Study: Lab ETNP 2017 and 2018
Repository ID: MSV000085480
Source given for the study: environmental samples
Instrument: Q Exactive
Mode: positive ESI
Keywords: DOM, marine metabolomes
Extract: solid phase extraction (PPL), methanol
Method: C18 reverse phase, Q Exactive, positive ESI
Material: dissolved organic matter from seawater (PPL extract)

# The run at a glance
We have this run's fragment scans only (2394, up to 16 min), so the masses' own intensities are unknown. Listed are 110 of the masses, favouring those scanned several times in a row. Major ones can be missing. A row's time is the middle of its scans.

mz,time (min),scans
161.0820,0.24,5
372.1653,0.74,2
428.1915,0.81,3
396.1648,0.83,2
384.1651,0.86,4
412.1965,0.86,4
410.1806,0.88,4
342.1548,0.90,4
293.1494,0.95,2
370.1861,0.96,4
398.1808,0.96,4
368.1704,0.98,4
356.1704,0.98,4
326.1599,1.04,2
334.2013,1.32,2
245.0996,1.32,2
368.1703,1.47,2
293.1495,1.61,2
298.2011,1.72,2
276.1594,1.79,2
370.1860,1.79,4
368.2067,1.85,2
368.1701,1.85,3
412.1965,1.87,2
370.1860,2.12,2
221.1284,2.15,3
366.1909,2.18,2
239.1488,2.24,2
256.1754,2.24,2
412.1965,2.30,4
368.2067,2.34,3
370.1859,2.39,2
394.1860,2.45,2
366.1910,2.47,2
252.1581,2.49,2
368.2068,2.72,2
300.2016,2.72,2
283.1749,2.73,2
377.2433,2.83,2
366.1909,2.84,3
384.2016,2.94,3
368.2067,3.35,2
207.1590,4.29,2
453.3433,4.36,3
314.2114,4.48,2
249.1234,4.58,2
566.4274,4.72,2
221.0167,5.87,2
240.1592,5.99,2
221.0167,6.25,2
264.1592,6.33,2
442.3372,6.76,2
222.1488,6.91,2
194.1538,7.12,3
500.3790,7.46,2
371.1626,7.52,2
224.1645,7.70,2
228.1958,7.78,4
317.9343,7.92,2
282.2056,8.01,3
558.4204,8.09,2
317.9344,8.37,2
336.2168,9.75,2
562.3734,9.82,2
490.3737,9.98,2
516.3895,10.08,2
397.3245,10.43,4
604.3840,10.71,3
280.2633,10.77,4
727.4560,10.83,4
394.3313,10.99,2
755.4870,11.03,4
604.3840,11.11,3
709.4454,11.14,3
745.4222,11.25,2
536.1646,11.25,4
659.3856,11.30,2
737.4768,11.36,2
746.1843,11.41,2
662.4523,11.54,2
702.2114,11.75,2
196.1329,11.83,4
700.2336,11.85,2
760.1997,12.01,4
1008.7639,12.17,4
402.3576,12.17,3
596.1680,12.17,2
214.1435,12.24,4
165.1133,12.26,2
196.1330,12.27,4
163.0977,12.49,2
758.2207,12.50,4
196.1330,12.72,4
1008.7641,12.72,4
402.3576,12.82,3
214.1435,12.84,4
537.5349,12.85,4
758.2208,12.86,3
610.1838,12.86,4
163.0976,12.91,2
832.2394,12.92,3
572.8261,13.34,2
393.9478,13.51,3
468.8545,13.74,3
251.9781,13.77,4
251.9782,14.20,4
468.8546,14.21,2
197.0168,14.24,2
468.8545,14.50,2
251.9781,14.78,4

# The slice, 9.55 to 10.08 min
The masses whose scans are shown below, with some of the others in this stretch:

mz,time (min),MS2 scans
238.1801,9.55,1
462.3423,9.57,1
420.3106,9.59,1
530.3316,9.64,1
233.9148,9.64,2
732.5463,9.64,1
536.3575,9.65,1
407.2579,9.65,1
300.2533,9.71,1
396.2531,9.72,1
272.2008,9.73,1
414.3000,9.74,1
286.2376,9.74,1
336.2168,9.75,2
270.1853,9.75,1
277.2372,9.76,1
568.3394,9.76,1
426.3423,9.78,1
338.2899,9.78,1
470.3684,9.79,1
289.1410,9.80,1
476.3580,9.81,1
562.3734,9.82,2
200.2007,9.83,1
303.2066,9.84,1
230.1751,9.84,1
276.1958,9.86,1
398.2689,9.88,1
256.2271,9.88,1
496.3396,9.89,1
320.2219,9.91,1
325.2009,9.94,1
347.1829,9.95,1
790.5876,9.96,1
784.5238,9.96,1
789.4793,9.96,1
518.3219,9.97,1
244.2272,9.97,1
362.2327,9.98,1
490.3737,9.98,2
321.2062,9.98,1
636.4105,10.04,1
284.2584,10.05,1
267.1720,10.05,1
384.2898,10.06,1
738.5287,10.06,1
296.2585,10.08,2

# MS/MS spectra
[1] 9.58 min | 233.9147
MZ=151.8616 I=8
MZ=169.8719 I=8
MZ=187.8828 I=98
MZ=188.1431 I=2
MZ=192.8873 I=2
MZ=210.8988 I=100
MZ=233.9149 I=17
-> Reads as inorganic or metal-containing ion. Estimated probability 0.80.

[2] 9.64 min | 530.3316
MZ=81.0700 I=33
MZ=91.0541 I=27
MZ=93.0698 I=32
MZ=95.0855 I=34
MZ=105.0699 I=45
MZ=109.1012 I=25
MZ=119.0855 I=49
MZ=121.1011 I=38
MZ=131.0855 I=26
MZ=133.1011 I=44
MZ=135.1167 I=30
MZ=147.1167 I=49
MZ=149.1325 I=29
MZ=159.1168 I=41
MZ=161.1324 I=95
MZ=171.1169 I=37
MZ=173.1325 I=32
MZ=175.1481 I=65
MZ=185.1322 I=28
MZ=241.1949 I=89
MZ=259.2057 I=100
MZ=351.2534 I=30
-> Likely formula C27H44O9 ([M+NH4]+, ion C27H48NO9+). Estimated probability 0.97.
Annotated peaks: 351.2534 = C21H35O4+; 259.2057 = C18H27O+; 241.1949 = C18H25+; 185.1322 = C14H17+; 175.1481 = C13H19+; 173.1325 = C13H17+; 171.1169 = C13H15+; 161.1324 = C12H17+; 159.1168 = C12H15+; 149.1325 = C11H17+; 147.1167 = C11H15+; 135.1167 = C10H15+; 133.1011 = C10H13+; 131.0855 = C10H11+; 121.1011 = C9H13+; 119.0855 = C9H11+; 109.1012 = C8H13+; 105.0699 = C8H9+; 95.0855 = C7H11+; 93.0698 = C7H9+; 91.0541 = C7H7+; 81.0700 = C6H9+

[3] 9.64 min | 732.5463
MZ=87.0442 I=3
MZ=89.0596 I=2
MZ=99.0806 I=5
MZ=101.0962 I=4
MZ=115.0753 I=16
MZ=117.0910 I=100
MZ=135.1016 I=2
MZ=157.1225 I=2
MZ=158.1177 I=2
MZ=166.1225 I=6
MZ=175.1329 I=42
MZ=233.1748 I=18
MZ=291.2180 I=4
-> Likely PPG (12), CC(O)COC(C)COC(C)COC(C)COC(C)COC(C)COC(C)COC(C)COC(C)COC(C)COC(C)COC(C)CO (C36H74O13, [M+NH4]+). Estimated probability 0.89. Likely class: Organooxygen compounds.
Candidates for C36H74O13 [M+NH4]+, with the chance of each: PPG (12), CC(O)COC(C)COC(C)COC(C)COC(C)COC(C)COC(C)COC(C)COC(C)COC(C)COC(C)COC(C)CO 0.89; other 0.11
Annotated peaks: 233.1748 = C12H25O4+; 175.1329 = C9H19O3+; 166.1225 = C10H16NO+; 117.0910 = C6H13O2+; 115.0753 = C6H11O2+; 101.0962 = C6H13O+; 99.0806 = C6H11O+

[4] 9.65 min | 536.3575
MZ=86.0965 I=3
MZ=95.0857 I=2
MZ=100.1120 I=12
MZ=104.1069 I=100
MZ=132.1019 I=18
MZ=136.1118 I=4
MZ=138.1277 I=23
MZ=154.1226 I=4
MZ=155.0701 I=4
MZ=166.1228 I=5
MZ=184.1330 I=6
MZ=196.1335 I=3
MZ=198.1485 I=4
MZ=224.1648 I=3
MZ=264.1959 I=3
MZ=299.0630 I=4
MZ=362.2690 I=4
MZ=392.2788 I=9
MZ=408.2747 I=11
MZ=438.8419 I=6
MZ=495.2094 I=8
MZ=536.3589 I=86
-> [M+H]+ of C30H49NO7; a weak lead is LDGCC 20:5, CCC=CCC=CCC=CCC=CCC=CCCCC(=O)OCC(O)COC(OCC[N+](C)(C)C)C(=O)[O-] or something close to it. Estimated probability 0.58.
Candidates for C30H49NO7 [M+H]+, with the chance of each: LDGCC 20:5, CCC=CCC=CCC=CCC=CCC=CCCCC(=O)OCC(O)COC(OCC[N+](C)(C)C)C(=O)[O-] 0.31; other 0.69
Annotated peaks: 536.3589 = C30H50NO7+ precursor; 408.2747 = C23H38NO5+; 392.2788 = C23H38NO4+; 184.1330 = C10H18NO2+; 166.1228 = C10H16NO+; 155.0701 = C8H11O3+; 154.1226 = C9H16NO+; 138.1277 = C9H16N+; 132.1019 = C6H14NO2+; 104.1069 = C5H14NO+; 100.1120 = C6H14N+

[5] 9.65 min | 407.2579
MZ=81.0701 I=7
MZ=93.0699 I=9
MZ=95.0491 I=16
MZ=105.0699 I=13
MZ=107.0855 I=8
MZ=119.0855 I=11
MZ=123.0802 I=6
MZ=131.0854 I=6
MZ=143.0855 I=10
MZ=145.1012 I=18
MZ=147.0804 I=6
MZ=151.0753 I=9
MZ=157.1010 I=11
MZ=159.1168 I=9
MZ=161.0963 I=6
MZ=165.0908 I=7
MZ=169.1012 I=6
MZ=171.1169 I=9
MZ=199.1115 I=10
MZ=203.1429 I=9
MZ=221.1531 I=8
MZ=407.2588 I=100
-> Best ion formula, uncertain: C27H35O3+. Estimated probability 0.84.
Annotated peaks: 407.2588 = C27H35O3+ precursor; 221.1531 = C14H21O2+; 203.1429 = C14H19O+; 199.1115 = C14H15O+; 171.1169 = C13H15+; 169.1012 = C13H13+; 165.0908 = C10H13O2+; 161.0963 = C11H13O+; 159.1168 = C12H15+; 157.1010 = C12H13+; 151.0753 = C9H11O2+; 147.0804 = C10H11O+; 145.1012 = C11H13+; 143.0855 = C11H11+; 131.0854 = C10H11+; 123.0802 = C8H11O+; 119.0855 = C9H11+; 107.0855 = C8H11+; 105.0699 = C8H9+; 95.0491 = C6H7O+; 93.0699 = C7H9+; 81.0701 = C6H9+

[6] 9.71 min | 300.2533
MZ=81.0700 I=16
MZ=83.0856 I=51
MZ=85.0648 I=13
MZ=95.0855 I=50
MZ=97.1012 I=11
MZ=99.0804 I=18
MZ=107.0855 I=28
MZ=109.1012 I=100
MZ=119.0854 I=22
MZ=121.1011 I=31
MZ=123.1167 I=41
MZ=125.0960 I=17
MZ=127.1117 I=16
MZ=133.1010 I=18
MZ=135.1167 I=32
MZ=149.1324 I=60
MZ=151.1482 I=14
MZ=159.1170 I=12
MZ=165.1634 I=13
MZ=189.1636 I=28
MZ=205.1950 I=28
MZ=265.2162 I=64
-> Likely formula C17H30O3 ([M+NH4]+, ion C17H34NO3+). Estimated probability 0.91.
Annotated peaks: 265.2162 = C17H29O2+ loss of H2O + NH3; 205.1950 = C15H25+; 189.1636 = C14H21+; 165.1634 = C12H21+; 159.1170 = C12H15+; 151.1482 = C11H19+; 149.1324 = C11H17+; 135.1167 = C10H15+; 133.1010 = C10H13+; 127.1117 = C8H15O+; 125.0960 = C8H13O+; 123.1167 = C9H15+; 121.1011 = C9H13+; 119.0854 = C9H11+; 109.1012 = C8H13+; 107.0855 = C8H11+; 99.0804 = C6H11O+; 97.1012 = C7H13+; 95.0855 = C7H11+; 85.0648 = C5H9O+; 83.0856 = C6H11+; 81.0700 = C6H9+

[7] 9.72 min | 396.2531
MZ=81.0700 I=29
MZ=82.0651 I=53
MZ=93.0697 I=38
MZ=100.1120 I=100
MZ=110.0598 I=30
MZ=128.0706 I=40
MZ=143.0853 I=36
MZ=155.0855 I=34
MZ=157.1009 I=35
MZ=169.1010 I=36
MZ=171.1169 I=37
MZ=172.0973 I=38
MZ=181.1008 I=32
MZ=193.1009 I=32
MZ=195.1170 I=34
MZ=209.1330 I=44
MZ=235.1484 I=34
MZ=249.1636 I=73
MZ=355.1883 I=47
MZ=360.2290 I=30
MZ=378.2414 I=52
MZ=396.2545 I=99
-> Ion C25H34NO3+; neutral C25H33NO3, RDBE 10; structure open.
Annotated peaks: 396.2545 = C25H34NO3+ precursor; 249.1636 = C19H21+; 235.1484 = C18H19+; 209.1330 = C16H17+; 195.1170 = C15H15+; 193.1009 = C15H13+; 181.1008 = C14H13+; 172.0973 = C8H14NO3+; 171.1169 = C13H15+; 169.1010 = C13H13+; 157.1009 = C12H13+; 155.0855 = C12H11+; 143.0853 = C11H11+; 128.0706 = C6H10NO2+; 110.0598 = C6H8NO+; 100.1120 = C6H14N+; 93.0697 = C7H9+; 82.0651 = C5H8N+; 81.0700 = C6H9+

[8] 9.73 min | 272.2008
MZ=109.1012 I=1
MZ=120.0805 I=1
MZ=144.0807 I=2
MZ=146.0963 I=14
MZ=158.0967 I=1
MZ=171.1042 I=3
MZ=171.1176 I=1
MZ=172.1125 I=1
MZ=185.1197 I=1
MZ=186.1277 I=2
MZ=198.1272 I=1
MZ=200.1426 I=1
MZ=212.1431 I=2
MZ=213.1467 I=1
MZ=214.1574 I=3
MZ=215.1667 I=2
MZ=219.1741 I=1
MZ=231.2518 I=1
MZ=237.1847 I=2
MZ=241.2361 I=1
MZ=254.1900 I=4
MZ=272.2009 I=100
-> Likely formula C18H25NO ([M+H]+, ion C18H26NO+). Estimated probability 0.85.
Annotated peaks: 272.2009 = C18H26NO+ precursor; 254.1900 = C18H24N+ loss of H2O; 219.1741 = C15H23O+ loss of C3H3N; 215.1667 = C15H21N+•; 212.1431 = C15H18N+ loss of C3H8O; 200.1426 = C14H18N+ loss of C4H8O; 198.1272 = C14H16N+ loss of C4H10O; 186.1277 = C13H16N+ loss of C5H10O; 172.1125 = C12H14N+; 171.1176 = C13H15+; 171.1042 = C12H13N+•; 158.0967 = C11H12N+; 146.0963 = C10H12N+; 144.0807 = C10H10N+; 120.0805 = C8H10N+; 109.1012 = C8H13+

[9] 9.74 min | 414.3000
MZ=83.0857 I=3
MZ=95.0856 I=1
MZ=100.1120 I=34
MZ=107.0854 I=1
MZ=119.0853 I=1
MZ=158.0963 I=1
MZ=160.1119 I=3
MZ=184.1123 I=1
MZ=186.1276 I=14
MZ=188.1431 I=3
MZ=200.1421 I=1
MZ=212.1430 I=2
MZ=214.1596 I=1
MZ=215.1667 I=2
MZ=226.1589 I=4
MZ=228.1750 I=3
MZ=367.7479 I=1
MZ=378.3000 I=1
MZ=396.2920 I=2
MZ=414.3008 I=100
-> The ion is C26H40NO3+. Estimated probability 0.95.
Annotated peaks: 414.3008 = C26H40NO3+ precursor; 228.1750 = C16H22N+; 226.1589 = C16H20N+; 212.1430 = C15H18N+; 188.1431 = C13H18N+; 186.1276 = C13H16N+; 160.1119 = C11H14N+; 100.1120 = C6H14N+; 83.0857 = C6H11+

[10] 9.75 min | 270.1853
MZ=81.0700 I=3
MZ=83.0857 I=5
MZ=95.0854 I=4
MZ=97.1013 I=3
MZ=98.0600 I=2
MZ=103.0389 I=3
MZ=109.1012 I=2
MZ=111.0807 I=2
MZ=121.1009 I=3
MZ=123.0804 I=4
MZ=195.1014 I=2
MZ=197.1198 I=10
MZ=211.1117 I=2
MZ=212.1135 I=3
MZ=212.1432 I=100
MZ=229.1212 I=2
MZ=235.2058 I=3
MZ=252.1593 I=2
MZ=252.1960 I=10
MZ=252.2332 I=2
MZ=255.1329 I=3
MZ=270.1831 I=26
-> Likely formula C18H23NO ([M+H]+, ion C18H24NO+). Estimated probability 0.85.
Annotated peaks: 270.1831 = C18H24NO+ precursor; 212.1432 = C15H18N+ loss of C3H6O; 197.1198 = C14H15N+•; 83.0857 = C6H11+

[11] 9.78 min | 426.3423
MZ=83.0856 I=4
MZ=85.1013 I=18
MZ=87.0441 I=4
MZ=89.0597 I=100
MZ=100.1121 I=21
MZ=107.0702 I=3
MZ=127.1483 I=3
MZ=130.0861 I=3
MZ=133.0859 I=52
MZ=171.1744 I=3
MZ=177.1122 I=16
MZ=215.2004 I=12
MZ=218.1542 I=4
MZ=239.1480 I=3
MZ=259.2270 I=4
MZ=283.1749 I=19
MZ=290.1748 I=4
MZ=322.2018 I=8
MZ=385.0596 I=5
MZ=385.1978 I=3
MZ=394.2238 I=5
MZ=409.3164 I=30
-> The ion is C21H48NO7+. Estimated probability 0.99.
Annotated peaks: 409.3164 = C21H45O7+ loss of NH3; 283.1749 = C12H27O7+; 215.2004 = C13H27O2+; 177.1122 = C8H17O4+; 133.0859 = C6H13O3+; 89.0597 = C4H9O2+; 87.0441 = C4H7O2+; 85.1013 = C6H13+

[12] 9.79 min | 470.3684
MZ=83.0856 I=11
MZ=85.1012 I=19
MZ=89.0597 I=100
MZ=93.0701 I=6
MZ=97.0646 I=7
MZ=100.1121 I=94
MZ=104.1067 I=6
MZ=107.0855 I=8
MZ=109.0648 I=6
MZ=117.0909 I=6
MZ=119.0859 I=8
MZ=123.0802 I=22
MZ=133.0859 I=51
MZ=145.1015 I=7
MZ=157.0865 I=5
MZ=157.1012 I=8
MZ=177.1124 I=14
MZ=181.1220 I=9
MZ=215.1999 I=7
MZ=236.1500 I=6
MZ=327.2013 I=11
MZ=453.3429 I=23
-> The ion is C23H52NO8+. Estimated probability 1.00. Likely class: Organooxygen compounds.
Annotated peaks: 453.3429 = C23H49O8+ loss of NH3; 327.2013 = C14H31O8+; 236.1500 = C10H22NO5+; 215.1999 = C13H27O2+; 181.1220 = C11H17O2+; 177.1124 = C8H17O4+; 157.1012 = C12H13+; 157.0865 = C8H13O3+; 145.1015 = C11H13+; 133.0859 = C6H13O3+; 123.0802 = C8H11O+; 119.0859 = C9H11+; 117.0909 = C6H13O2+; 109.0648 = C7H9O+; 107.0855 = C8H11+; 97.0646 = C6H9O+; 93.0701 = C7H9+; 89.0597 = C4H9O2+; 85.1012 = C6H13+; 83.0856 = C6H11+

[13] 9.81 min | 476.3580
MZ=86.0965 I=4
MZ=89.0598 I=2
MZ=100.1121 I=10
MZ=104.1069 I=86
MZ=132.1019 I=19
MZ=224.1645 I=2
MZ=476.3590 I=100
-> Best ion formula, uncertain: C25H50NO7+. Estimated probability 0.70.
Annotated peaks: 476.3590 = C25H50NO7+ precursor; 132.1019 = C6H14NO2+; 104.1069 = C5H14NO+; 100.1121 = C6H14N+; 86.0965 = C5H12N+

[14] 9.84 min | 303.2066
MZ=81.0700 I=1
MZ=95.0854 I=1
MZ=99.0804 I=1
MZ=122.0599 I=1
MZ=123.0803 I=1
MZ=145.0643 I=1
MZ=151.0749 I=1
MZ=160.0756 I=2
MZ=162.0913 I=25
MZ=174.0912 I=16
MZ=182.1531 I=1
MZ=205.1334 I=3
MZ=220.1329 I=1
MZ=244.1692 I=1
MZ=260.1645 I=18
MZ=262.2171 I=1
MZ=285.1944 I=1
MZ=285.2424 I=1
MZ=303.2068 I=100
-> Likely formula C18H26N2O2 ([M+H]+, ion C18H27N2O2+). Estimated probability 0.96. Likely class: Indoles and derivatives.
Annotated peaks: 303.2068 = C18H27N2O2+ precursor; 260.1645 = C16H22NO2+ loss of C2H5N; 205.1334 = C12H17N2O+ loss of C6H10O; 174.0912 = C11H12NO+; 162.0913 = C10H12NO+; 160.0756 = C10H10NO+; 99.0804 = C6H11O+

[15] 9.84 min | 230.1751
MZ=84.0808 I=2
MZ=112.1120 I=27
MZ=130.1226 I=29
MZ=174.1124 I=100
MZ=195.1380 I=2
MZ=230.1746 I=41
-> Likely Icaridin, CCC(C)OC(=O)N1CCCCC1CCO (C12H23NO3, [M+H]+). Estimated probability 0.81. Likely class: Piperidines.
Candidates for C12H23NO3 [M+H]+, with the chance of each: Icaridin, CCC(C)OC(=O)N1CCCCC1CCO 0.81; other 0.19
Annotated peaks: 230.1746 = C12H24NO3+ precursor; 174.1124 = C8H16NO3+ (piece *OC(=O)N1CCCCC1CCO); 130.1226 = C7H16NO+ (piece *N1CCCCC1CCO); 112.1120 = C7H14N+

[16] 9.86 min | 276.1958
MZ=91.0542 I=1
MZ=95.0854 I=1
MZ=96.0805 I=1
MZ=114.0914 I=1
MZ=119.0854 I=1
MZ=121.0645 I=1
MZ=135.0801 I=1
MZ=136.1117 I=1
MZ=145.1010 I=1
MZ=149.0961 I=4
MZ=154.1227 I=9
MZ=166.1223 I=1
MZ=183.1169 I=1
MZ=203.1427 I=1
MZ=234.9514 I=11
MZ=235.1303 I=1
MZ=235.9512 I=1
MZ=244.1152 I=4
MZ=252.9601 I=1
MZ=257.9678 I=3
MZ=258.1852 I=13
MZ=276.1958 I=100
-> The ion is C17H26NO2+. Estimated probability 0.98.
Candidates for C17H25NO2 [M+H]+, with the chance of each: Magellanine, CC1=CC(=O)C23CC4CN(C)CCC4C2C(O)CC3C1 0.12; Lycoflexine, CC1CC(=O)C23CCCN4CCCC2(C4)C(=O)CC3C1 0.09; CC1=CC(=O)C23CCCN(C)CC=CC2C(O)CC3C1 0.08; other 0.71
Annotated peaks: 276.1958 = C17H26NO2+ precursor; 258.1852 = C17H24NO+ loss of H2O; 203.1427 = C14H19O+ loss of C3H7NO; 183.1169 = C14H15+; 166.1223 = C10H16NO+; 154.1227 = C9H16NO+; 149.0961 = C10H13O+; 145.1010 = C11H13+; 136.1117 = C9H14N+; 135.0801 = C9H11O+; 121.0645 = C8H9O+; 119.0854 = C9H11+; 114.0914 = C6H12NO+; 96.0805 = C6H10N+; 95.0854 = C7H11+; 91.0542 = C7H7+

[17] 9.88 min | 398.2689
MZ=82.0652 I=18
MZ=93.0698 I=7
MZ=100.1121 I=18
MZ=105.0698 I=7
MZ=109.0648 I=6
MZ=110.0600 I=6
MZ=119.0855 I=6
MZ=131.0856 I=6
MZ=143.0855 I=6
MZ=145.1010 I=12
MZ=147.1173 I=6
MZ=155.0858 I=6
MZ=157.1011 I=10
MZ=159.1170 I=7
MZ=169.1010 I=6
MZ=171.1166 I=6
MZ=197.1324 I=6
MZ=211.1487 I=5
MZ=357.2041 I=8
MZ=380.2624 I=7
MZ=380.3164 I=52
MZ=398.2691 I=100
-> Best ion formula, uncertain: C25H36NO3+. Estimated probability 0.82.
Annotated peaks: 398.2691 = C25H36NO3+ precursor; 211.1487 = C16H19+; 197.1324 = C15H17+; 171.1166 = C13H15+; 169.1010 = C13H13+; 159.1170 = C12H15+; 157.1011 = C12H13+; 155.0858 = C12H11+; 147.1173 = C11H15+; 145.1010 = C11H13+; 143.0855 = C11H11+; 131.0856 = C10H11+; 119.0855 = C9H11+; 110.0600 = C6H8NO+; 109.0648 = C7H9O+; 105.0698 = C8H9+; 100.1121 = C6H14N+; 93.0698 = C7H9+; 82.0652 = C5H8N+

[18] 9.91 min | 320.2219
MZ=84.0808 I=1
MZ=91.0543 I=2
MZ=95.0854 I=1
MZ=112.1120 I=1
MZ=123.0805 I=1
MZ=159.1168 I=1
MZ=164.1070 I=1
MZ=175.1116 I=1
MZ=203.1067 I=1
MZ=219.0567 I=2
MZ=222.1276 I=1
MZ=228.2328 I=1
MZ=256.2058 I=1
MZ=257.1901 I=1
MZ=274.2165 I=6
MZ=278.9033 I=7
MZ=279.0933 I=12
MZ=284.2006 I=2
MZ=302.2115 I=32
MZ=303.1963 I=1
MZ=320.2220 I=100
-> Likely formula C19H29NO3 ([M+H]+, ion C19H30NO3+). Estimated probability 0.84.
Annotated peaks: 320.2220 = C19H30NO3+ precursor; 302.2115 = C19H28NO2+ loss of H2O; 284.2006 = C19H26NO+ loss of 2 H2O; 274.2165 = C18H28NO+ loss of CH2O2; 175.1116 = C12H15O+; 91.0543 = C7H7+

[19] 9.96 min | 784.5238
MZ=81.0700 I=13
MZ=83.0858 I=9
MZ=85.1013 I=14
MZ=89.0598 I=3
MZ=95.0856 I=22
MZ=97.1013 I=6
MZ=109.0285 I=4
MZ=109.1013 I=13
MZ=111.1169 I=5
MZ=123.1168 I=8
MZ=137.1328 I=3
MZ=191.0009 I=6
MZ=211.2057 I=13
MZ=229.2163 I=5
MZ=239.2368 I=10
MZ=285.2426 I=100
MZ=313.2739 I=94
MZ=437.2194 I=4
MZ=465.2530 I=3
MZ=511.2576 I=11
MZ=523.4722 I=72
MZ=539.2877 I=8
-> SQDG 14:0_16:0, C39H74O12S, [M+NH4]+; sulfoquinovosyldiacylglycerol by its class-specific fragments. The spectrum gives chain length, not branching or attachment site.
Annotated peaks: 539.2877 = C25H47O10S+; 523.4722 = C33H63O4+; 511.2576 = C23H43O10S+; 313.2739 = C19H37O3+; 285.2426 = C17H33O3+; 239.2368 = C16H31O+; 229.2163 = C14H29O2+; 211.2057 = C14H27O+; 191.0009 = C6H7O5S+; 123.1168 = C9H15+; 111.1169 = C8H15+; 109.1013 = C8H13+; 97.1013 = C7H13+; 95.0856 = C7H11+; 85.1013 = C6H13+; 83.0858 = C6H11+; 81.0700 = C6H9+

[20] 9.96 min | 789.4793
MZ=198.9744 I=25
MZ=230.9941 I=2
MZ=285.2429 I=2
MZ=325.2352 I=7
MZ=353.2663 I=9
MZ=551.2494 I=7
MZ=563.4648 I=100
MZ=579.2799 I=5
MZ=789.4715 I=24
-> Appears at about the same time as scan 19, and together they fit one molecule, C39H74O12S, as [M+NH4]+ there and [M+Na]+ here. Likely the lipid SQDG 30:0 (C39H74O12S, [M+Na]+). This ion alone may not settle the call. Estimated probability 0.86.
Annotated peaks: 789.4715 = C39H74NaO12S+ precursor; 579.2799 = C25H48NaO11S+; 563.4648 = C33H64NaO5+; 551.2494 = C23H44NaO11S+; 353.2663 = C19H38NaO4+; 325.2352 = C17H34NaO4+

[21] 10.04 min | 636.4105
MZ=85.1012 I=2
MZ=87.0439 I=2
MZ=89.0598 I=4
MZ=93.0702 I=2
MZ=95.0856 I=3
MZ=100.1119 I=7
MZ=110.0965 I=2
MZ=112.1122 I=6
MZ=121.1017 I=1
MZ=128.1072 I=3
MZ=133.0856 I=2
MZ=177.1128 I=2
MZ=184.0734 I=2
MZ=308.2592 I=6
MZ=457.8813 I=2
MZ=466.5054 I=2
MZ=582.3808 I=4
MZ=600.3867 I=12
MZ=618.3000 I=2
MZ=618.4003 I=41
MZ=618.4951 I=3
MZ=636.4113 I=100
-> Level 4: C35H57NO9 | [M+H]+.
Annotated peaks: 636.4113 = C35H58NO9+ precursor; 618.4003 = C35H56NO8+ loss of H2O; 582.3808 = C35H52NO6+ loss of 3 H2O; 308.2592 = C19H34NO2+; 128.1072 = C7H14NO+; 112.1122 = C7H14N+; 110.0965 = C7H12N+; 100.1119 = C6H14N+; 95.0856 = C7H11+; 93.0702 = C7H9+; 87.0439 = C4H7O2+

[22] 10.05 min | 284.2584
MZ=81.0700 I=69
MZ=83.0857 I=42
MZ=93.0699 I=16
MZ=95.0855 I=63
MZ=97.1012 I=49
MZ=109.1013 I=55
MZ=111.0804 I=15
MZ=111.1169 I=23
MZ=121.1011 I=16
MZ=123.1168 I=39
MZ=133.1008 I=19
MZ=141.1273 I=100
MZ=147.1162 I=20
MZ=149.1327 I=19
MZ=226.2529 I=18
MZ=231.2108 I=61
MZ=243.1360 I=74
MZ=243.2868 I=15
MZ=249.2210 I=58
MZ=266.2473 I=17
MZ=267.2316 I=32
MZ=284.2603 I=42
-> The ion is C17H34NO2+. Estimated probability 1.00.
Annotated peaks: 284.2603 = C17H34NO2+ precursor; 267.2316 = C17H31O2+ loss of NH3; 266.2473 = C17H32NO+ loss of H2O; 249.2210 = C17H29O+ loss of H2O + NH3; 231.2108 = C17H27+ loss of 2 H2O + NH3; 226.2529 = C15H32N+ loss of C2H2O2; 149.1327 = C11H17+; 147.1162 = C11H15+; 141.1273 = C9H17O+; 133.1008 = C10H13+; 123.1168 = C9H15+; 121.1011 = C9H13+; 111.1169 = C8H15+; 111.0804 = C7H11O+; 109.1013 = C8H13+; 97.1012 = C7H13+; 95.0855 = C7H11+; 93.0699 = C7H9+; 83.0857 = C6H11+; 81.0700 = C6H9+

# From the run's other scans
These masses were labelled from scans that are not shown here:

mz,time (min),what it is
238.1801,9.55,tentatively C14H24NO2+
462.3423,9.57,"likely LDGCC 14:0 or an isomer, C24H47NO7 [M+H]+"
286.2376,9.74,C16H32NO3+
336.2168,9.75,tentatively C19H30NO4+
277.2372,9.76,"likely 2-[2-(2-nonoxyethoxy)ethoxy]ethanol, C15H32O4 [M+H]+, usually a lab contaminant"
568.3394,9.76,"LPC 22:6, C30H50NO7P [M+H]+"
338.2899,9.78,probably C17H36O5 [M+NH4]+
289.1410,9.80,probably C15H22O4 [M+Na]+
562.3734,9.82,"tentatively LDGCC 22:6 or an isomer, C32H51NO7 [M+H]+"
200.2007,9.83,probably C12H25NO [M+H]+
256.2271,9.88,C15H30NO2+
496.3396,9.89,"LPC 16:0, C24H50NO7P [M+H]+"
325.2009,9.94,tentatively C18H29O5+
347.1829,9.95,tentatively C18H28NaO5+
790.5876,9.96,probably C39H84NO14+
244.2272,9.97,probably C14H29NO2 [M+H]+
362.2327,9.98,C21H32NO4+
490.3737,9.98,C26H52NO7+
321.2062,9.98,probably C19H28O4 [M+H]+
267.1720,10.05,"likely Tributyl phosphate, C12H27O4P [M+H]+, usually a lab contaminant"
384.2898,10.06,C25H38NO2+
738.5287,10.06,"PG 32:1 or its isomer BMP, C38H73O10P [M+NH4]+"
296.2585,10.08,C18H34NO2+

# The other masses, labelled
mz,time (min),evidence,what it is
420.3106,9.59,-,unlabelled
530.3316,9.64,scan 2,probably C27H44O9 [M+NH4]+
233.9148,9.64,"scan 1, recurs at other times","probably an inorganic or metal-containing ion (perhaps background, or a peak's tail)"
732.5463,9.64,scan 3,"likely PPG (12), C36H74O13 [M+NH4]+, usually a lab contaminant"
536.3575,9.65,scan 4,"tentatively LDGCC 20:5 or an isomer, C30H49NO7 [M+H]+"
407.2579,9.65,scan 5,tentatively C27H35O3+
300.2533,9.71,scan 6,probably C17H30O3 [M+NH4]+
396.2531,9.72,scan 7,C25H34NO3+
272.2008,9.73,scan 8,probably C18H25NO [M+H]+
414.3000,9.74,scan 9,C26H40NO3+
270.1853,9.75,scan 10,probably C18H23NO [M+H]+
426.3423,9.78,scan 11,C21H48NO7+
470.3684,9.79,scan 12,C23H52NO8+
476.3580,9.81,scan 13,tentatively C25H50NO7+
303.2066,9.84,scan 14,probably C18H26N2O2 [M+H]+
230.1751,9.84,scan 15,"likely Icaridin, C12H23NO3 [M+H]+"
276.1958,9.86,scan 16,C17H26NO2+
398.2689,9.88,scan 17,tentatively C25H36NO3+
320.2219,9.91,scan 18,probably C19H29NO3 [M+H]+
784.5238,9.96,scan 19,"SQDG 14:0_16:0, C39H74O12S [M+NH4]+"
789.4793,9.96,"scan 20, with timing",probably [M+Na]+ of the molecule that gives 784.5238 (SQDG 14:0_16:0)
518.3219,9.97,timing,probably [M+Na]+ of the molecule that gives 496.3396 (LPC 16:0)
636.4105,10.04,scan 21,probably C35H57NO9 [M+H]+
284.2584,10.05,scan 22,C17H34NO2+

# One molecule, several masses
- At 9.89 min, 2 masses probably come from one molecule, LPC 16:0 (C24H50NO7P): 496.3396 [M+H]+ and 518.3219 [M+Na]+.
- At 9.96 min, 2 masses probably come from one molecule, SQDG 14:0_16:0 (C39H74O12S): 784.5238 [M+NH4]+ and 789.4793 [M+Na]+.